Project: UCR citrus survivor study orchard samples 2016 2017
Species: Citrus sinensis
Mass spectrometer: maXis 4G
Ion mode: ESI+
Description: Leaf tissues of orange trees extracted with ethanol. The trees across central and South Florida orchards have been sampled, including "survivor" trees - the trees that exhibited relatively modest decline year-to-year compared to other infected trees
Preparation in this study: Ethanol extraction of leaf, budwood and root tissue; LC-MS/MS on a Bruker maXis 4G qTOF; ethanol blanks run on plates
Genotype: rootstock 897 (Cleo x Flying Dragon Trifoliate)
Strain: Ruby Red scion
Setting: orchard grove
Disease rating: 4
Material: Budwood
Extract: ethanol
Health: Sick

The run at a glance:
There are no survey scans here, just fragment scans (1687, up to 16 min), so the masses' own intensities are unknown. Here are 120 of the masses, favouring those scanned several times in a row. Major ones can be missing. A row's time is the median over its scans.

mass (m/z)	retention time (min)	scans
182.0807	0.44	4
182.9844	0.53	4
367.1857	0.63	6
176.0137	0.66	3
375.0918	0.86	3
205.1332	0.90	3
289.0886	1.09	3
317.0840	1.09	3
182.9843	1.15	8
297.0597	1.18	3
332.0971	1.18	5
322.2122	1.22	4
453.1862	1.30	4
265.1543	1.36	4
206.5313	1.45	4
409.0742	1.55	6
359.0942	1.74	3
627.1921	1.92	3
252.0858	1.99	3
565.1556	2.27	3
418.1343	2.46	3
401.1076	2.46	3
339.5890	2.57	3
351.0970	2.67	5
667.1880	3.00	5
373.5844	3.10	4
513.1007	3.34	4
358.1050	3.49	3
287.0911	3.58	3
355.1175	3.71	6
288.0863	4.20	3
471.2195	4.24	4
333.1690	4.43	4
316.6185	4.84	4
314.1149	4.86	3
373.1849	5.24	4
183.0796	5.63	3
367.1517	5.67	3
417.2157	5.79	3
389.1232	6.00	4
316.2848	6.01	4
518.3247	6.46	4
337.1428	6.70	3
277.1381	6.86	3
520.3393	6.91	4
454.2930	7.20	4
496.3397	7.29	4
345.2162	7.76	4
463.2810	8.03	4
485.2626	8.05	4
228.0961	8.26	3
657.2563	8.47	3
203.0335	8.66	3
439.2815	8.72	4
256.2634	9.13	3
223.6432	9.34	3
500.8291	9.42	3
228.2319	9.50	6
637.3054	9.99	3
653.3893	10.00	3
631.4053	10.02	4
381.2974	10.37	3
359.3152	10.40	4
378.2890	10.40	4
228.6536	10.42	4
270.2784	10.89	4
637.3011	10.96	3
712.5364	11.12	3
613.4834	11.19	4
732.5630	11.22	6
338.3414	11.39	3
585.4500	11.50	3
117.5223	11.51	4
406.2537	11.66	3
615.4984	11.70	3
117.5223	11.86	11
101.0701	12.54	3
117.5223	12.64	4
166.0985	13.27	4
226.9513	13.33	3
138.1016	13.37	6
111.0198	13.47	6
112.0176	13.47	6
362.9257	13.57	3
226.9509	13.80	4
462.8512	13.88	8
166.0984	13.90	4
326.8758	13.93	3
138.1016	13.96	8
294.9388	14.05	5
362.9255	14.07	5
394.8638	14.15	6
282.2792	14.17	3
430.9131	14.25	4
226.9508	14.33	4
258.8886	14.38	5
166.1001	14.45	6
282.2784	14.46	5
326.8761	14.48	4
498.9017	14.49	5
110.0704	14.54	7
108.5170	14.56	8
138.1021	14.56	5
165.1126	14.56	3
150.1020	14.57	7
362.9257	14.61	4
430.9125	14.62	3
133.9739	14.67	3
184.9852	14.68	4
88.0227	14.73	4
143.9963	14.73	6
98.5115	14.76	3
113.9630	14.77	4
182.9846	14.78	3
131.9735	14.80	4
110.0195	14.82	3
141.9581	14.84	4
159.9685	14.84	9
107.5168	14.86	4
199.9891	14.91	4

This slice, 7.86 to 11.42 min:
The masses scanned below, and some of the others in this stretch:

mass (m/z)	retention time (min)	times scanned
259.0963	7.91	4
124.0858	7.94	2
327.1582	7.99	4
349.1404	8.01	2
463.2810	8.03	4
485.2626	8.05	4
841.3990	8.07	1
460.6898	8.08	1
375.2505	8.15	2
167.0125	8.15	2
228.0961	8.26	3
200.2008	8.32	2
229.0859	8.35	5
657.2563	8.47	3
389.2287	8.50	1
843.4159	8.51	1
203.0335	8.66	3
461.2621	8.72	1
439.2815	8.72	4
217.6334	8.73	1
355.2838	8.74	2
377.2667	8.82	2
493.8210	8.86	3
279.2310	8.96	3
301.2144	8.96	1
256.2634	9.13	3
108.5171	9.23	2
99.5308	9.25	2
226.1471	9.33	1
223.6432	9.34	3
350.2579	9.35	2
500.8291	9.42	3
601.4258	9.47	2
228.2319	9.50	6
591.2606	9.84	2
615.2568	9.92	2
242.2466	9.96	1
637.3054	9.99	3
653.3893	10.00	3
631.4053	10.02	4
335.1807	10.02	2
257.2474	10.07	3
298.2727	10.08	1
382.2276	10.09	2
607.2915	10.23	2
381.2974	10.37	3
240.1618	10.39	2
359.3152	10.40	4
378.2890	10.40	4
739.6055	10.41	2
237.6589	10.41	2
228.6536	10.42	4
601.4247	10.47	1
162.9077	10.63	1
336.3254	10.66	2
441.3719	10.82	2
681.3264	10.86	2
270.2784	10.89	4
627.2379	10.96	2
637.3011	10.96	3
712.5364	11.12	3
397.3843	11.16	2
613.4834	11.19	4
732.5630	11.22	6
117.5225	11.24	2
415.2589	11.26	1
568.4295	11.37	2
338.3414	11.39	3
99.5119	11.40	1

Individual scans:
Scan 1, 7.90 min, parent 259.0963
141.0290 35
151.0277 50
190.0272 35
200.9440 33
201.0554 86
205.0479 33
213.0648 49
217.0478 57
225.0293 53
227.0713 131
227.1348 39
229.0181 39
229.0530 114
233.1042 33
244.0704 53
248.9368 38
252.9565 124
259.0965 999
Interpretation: The ion is C15H15O4+.

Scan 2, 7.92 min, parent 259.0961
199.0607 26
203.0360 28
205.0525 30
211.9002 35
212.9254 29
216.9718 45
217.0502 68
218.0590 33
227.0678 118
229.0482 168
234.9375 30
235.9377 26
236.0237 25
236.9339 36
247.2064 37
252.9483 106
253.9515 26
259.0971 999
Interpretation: C15H15O4+; most likely C15H14O4 as [M+H]+. No structure assigned.

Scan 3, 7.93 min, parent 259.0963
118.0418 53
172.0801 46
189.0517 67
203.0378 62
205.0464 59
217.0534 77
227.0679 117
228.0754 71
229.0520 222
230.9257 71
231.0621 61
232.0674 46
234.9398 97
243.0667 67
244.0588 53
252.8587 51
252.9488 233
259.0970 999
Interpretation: Ion formula probably C15H15O4+.

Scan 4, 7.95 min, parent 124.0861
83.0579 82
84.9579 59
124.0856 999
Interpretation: Ion formula probably C6H10N3+. A better scan would help confirm this.

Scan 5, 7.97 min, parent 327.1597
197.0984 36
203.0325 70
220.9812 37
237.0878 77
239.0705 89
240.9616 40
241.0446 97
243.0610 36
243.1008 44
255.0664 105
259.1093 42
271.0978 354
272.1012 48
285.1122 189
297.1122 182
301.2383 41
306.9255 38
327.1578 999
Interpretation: C20H23O4+; most likely C20H22O4 as [M+H]+. No structure assigned. (p = 0.73).
Peak formulas, by exact mass:
- 203.0325 C11H7O4+
- 239.0705 C15H11O3+ (C5H12O lost)
- 243.1008 C15H15O3+ (C5H8O lost)
- 255.0664 C15H11O4+ (C5H12 lost)
- 259.1093 C19H15O+
- 271.0978 C16H15O4+ (C4H8 lost)
- 285.1122 C17H17O4+ (C3H6 lost)
- 297.1122 C18H17O4+ (C2H6 lost)
- 327.1578 precursor

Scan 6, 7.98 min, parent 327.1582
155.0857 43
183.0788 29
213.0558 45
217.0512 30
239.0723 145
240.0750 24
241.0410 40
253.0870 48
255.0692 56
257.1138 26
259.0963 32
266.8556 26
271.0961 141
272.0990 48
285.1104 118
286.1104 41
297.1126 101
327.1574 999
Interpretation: C20H23O4+; most likely C20H22O4 as [M+H]+. No structure assigned.

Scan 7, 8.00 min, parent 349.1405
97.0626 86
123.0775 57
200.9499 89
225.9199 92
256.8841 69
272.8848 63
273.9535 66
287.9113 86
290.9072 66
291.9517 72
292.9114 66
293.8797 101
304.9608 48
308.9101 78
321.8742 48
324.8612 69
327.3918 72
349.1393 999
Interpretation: The ion is C20H22NaO4+. This ion alone may not settle the call.

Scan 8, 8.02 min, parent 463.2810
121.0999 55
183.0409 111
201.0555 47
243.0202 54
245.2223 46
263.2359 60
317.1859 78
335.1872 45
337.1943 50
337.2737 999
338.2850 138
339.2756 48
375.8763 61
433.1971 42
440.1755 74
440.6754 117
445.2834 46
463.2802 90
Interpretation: [M+H]+ of C23H43O7P; probably CCCCCC=CCC=CCCCCCCCC(=O)OCC(O)COP(=O)(O)OCC or a near isomer. (p = 0.72). Class: Glycerophospholipids.
Peak formulas, by exact mass:
- 121.0999 C9H13+
- 183.0409 C5H12O5P+
- 201.0555 C12H9O3+
- 263.2359 C18H31O+
- 317.1859 C16H30O4P+
- 337.2737 C21H37O3+
- 463.2802 precursor

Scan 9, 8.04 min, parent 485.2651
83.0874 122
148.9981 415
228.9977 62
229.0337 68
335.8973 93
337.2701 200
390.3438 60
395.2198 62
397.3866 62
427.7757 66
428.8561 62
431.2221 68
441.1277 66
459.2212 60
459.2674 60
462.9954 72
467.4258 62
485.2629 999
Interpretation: Appears at about the same time as scan 8, and the two masses fit one molecule, C23H43O7P, as [M+H]+ there and [M+Na]+ here. The ion is then C23H43NaO7P+.

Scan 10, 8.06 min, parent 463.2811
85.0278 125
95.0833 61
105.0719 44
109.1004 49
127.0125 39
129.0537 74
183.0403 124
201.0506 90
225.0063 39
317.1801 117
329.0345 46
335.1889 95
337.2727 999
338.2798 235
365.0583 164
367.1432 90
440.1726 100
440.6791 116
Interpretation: [M+H]+ of C23H43O7P; probably CCCCCC=CCC=CCCCCCCCC(=O)OCC(O)COP(=O)(O)OCC or a near isomer. (p = 0.72). Class: Glycerophospholipids.
Peak formulas, by exact mass:
- 85.0278 C4H5O2+
- 109.1004 C8H13+
- 129.0537 C6H9O3+
- 183.0403 C5H12O5P+
- 201.0506 C5H14O6P+
- 337.2727 C21H37O3+

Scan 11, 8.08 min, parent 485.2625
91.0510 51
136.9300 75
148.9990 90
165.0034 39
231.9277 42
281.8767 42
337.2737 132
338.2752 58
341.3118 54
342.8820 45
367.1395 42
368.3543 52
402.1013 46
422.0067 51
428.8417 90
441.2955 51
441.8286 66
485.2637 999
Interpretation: Elutes with scan 8, and the two masses fit one molecule, C23H43O7P, as [M+H]+ there and [M+Na]+ here. So this ion is probably C23H43NaO7P+.

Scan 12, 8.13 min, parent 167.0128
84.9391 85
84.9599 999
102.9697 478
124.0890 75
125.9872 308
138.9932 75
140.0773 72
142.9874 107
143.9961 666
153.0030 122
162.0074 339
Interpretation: Likely inorganic or metal-containing ion. (p = 0.80)

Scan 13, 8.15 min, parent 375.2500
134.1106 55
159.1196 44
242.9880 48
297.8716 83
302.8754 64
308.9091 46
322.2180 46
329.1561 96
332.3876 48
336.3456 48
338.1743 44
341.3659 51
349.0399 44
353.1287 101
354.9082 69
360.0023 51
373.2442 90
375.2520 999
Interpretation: Ion formula probably C21H36NaO4+. This ion alone may not settle the call.

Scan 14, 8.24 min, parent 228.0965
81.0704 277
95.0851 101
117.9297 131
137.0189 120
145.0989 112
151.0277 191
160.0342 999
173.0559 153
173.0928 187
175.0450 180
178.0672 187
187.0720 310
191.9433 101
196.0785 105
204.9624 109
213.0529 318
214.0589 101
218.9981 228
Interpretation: Losses from the precursor: C5H8 to 160.0342.

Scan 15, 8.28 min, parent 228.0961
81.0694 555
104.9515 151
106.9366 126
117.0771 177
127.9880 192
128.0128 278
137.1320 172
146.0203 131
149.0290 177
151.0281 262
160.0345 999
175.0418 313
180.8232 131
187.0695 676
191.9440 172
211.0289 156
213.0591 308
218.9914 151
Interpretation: Tentative formulas, best first: C9H14N3O4+ 0.28. Losses from the precursor: C5H8 to 160.0345.

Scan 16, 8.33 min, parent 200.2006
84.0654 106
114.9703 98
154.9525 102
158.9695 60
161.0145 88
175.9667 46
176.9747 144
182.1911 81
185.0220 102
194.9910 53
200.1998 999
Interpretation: Ion formula probably C12H26NO+.

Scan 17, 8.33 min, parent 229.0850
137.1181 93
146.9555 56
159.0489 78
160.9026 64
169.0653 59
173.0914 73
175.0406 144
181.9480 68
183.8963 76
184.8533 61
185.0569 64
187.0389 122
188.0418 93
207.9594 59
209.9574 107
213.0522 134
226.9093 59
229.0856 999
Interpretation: Ion formula probably C14H13O3+.

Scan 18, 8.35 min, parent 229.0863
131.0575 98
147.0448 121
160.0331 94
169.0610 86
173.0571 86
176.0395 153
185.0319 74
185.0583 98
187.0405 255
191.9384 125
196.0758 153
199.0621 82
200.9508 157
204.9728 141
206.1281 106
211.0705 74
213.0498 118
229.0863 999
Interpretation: Ion formula probably C14H13O3+.

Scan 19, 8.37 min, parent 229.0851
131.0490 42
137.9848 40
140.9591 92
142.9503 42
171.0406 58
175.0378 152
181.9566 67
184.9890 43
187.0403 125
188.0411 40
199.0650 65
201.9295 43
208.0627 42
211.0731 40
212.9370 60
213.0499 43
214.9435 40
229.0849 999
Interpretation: Ion formula probably C14H13O3+.

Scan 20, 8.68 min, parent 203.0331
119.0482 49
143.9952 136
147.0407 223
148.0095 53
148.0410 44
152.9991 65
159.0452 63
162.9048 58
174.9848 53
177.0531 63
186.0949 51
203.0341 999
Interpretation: Ion formula probably C11H7O4+.

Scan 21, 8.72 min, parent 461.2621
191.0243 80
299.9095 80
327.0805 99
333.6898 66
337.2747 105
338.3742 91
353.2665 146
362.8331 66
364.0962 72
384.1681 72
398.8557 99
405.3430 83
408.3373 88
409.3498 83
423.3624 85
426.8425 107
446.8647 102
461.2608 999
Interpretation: Ion formula probably C21H43NaO7P+. This ion alone may not settle the call.

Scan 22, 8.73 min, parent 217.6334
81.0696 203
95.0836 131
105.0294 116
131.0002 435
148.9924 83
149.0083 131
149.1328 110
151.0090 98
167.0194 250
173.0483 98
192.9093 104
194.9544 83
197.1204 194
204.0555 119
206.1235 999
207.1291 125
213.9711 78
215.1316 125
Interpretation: Not annotated.

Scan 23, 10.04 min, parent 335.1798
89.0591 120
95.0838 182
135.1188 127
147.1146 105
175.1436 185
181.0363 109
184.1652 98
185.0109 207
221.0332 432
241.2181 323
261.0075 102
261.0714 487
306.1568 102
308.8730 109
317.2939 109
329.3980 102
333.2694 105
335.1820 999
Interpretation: Fragments with one fitting formula: 89.0591 C4H9O2+.

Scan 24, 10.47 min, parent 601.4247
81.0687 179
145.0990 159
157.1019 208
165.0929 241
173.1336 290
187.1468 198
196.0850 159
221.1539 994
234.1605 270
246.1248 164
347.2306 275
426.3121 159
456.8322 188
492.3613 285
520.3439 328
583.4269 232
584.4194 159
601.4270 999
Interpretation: Ion formula probably C40H57O4+.

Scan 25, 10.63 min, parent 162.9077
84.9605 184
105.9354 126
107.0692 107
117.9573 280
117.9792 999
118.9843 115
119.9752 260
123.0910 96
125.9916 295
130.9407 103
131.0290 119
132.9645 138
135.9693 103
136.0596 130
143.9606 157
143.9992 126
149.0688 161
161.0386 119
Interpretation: Unassigned.

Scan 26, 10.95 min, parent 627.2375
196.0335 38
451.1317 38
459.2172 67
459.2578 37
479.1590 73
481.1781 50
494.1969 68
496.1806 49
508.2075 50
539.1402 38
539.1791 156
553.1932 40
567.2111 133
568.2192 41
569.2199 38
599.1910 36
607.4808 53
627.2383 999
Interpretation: Losses from the precursor: C2H4O2 to 567.2111, C6H10O4 to 481.1781.

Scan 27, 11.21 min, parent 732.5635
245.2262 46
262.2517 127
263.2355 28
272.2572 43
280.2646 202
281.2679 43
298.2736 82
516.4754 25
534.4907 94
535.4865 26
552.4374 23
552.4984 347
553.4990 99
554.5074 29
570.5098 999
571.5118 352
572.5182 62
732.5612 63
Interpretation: C40H78NO10+; most likely C40H77NO10 as [M+H]+. No structure assigned. (p = 0.99). Class: Sphingolipids.
Peak formulas, by exact mass:
- 245.2262 C18H29+
- 262.2517 C18H32N+
- 272.2572 C16H34NO2+
- 280.2646 C18H34NO+
- 298.2736 C18H36NO2+
- 534.4907 C34H64NO3+
- 552.4984 C34H66NO4+
- 570.5098 C34H68NO5+
- 732.5612 precursor

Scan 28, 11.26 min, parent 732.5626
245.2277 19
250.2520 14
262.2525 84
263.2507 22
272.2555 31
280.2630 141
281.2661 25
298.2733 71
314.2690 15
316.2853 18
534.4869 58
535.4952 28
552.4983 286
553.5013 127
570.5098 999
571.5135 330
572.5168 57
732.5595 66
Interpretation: C40H78NO10+; most likely C40H77NO10 as [M+H]+. No structure assigned. (p = 0.99).
Peak formulas, by exact mass:
- 262.2525 C18H32N+
- 280.2630 C18H34NO+
- 298.2733 C18H36NO2+
- 534.4869 C34H64NO3+
- 552.4983 C34H66NO4+
- 570.5098 C34H68NO5+
- 732.5595 precursor

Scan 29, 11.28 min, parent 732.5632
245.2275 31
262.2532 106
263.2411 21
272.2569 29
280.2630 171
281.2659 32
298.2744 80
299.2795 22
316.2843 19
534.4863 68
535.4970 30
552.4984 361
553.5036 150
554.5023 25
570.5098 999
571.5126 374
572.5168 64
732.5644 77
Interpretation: C40H78NO10+; most likely C40H77NO10 as [M+H]+. No structure assigned. (p = 0.97).
Peak formulas, by exact mass:
- 262.2532 C18H32N+
- 280.2630 C18H34NO+
- 298.2744 C18H36NO2+
- 534.4863 C34H64NO3+
- 552.4984 C34H66NO4+
- 570.5098 C34H68NO5+
- 732.5644 precursor

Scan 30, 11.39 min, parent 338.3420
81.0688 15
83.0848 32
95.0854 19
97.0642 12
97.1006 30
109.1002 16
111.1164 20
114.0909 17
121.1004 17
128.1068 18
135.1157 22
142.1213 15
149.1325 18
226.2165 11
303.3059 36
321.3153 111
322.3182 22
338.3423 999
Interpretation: Lipid FA 22:1 amide (C22H43NO, [M+H]+), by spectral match. Class: fatty acid amide.
Peak formulas, by exact mass:
- 81.0688 C6H9+
- 83.0848 C6H11+
- 95.0854 C7H11+
- 97.0642 C6H9O+
- 97.1006 C7H13+
- 109.1002 C8H13+
- 111.1164 C8H15+
- 114.0909 C6H12NO+
- 121.1004 C9H13+
- 128.1068 C7H14NO+
- 135.1157 C10H15+
- 142.1213 C8H16NO+
- 149.1325 C11H17+
- 226.2165 C14H28NO+
- 303.3059 C22H39+ (H2O + NH3 lost)
- 321.3153 C22H41O+ (NH3 lost)
- 338.3423 precursor

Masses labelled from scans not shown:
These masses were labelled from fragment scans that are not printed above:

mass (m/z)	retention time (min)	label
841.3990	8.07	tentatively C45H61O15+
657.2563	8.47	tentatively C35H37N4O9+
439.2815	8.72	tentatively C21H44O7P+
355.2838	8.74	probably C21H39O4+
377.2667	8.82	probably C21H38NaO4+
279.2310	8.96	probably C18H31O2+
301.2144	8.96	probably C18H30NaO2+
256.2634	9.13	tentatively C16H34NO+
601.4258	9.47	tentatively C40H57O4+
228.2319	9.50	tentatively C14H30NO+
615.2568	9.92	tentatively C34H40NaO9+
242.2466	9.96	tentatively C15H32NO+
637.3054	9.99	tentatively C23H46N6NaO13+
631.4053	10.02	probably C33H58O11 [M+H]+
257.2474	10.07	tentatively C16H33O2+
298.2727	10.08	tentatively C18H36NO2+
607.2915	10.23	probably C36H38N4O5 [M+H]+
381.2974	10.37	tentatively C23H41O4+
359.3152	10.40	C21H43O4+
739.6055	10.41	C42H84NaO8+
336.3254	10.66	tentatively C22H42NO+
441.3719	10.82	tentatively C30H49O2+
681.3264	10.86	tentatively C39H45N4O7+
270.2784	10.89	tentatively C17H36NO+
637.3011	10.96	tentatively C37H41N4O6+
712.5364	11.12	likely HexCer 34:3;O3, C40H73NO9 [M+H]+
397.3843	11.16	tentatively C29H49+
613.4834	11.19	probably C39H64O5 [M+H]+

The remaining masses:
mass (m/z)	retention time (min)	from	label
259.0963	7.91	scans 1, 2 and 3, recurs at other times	probably C15H14O4 [M+H]+ (perhaps background, or a peak's tail)
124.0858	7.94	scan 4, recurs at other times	tentatively C6H10N3+ (perhaps background, or a peak's tail)
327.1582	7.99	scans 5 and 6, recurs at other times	probably C20H22O4 [M+H]+ (perhaps background, or a peak's tail)
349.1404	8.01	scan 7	probably C20H22NaO4+
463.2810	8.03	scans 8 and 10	likely CCCCCC=CCC=CCCCCCCCC(=O)OCC(O)COP(=O)(O)OCC or an isomer, C23H43O7P [M+H]+
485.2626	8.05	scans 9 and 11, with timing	probably [M+Na]+ of the molecule that gives 463.2810 (likely CCCCCC=CCC=CCCCCCCCC(=O)OCC(O)COP(=O)(O)OCC or an isomer)
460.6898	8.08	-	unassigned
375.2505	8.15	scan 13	tentatively C21H36NaO4+
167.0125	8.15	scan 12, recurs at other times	probably an inorganic or metal-containing ion (perhaps background, or a peak's tail)
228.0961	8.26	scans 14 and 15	unassigned
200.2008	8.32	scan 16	tentatively C12H26NO+
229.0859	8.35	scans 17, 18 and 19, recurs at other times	tentatively C14H13O3+ (perhaps background, or a peak's tail)
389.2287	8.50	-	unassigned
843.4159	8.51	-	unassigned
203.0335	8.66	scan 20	tentatively C11H7O4+
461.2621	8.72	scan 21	tentatively C21H43NaO7P+
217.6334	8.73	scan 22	unassigned
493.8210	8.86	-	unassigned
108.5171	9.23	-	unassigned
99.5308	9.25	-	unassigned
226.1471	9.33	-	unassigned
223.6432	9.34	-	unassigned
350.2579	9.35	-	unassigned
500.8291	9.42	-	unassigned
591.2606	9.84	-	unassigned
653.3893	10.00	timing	probably [M+Na]+ of the molecule that gives 631.4053 (C33H58O11)
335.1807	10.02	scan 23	unassigned
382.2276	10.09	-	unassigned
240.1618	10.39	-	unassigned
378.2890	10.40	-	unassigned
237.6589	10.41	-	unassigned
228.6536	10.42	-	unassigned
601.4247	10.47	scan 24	tentatively C40H57O4+
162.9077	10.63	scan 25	unassigned
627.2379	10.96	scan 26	unassigned
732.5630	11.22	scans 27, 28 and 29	probably C40H77NO10 [M+H]+
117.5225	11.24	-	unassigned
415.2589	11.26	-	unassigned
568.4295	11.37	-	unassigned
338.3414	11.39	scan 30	putatively FA 22:1 amide, C22H43NO [M+H]+, usually a lab contaminant
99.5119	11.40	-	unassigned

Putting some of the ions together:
- At 8.03 min, 2 masses probably come from one molecule, likely CCCCCC=CCC=CCCCCCCCC(=O)OCC(O)COP(=O)(O)OCC or an isomer (C23H43O7P): 463.2810 [M+H]+ and 485.2626 [M+Na]+.
- At 10.02 min, 2 masses probably come from one molecule, C33H58O11: 631.4053 [M+H]+ and 653.3893 [M+Na]+.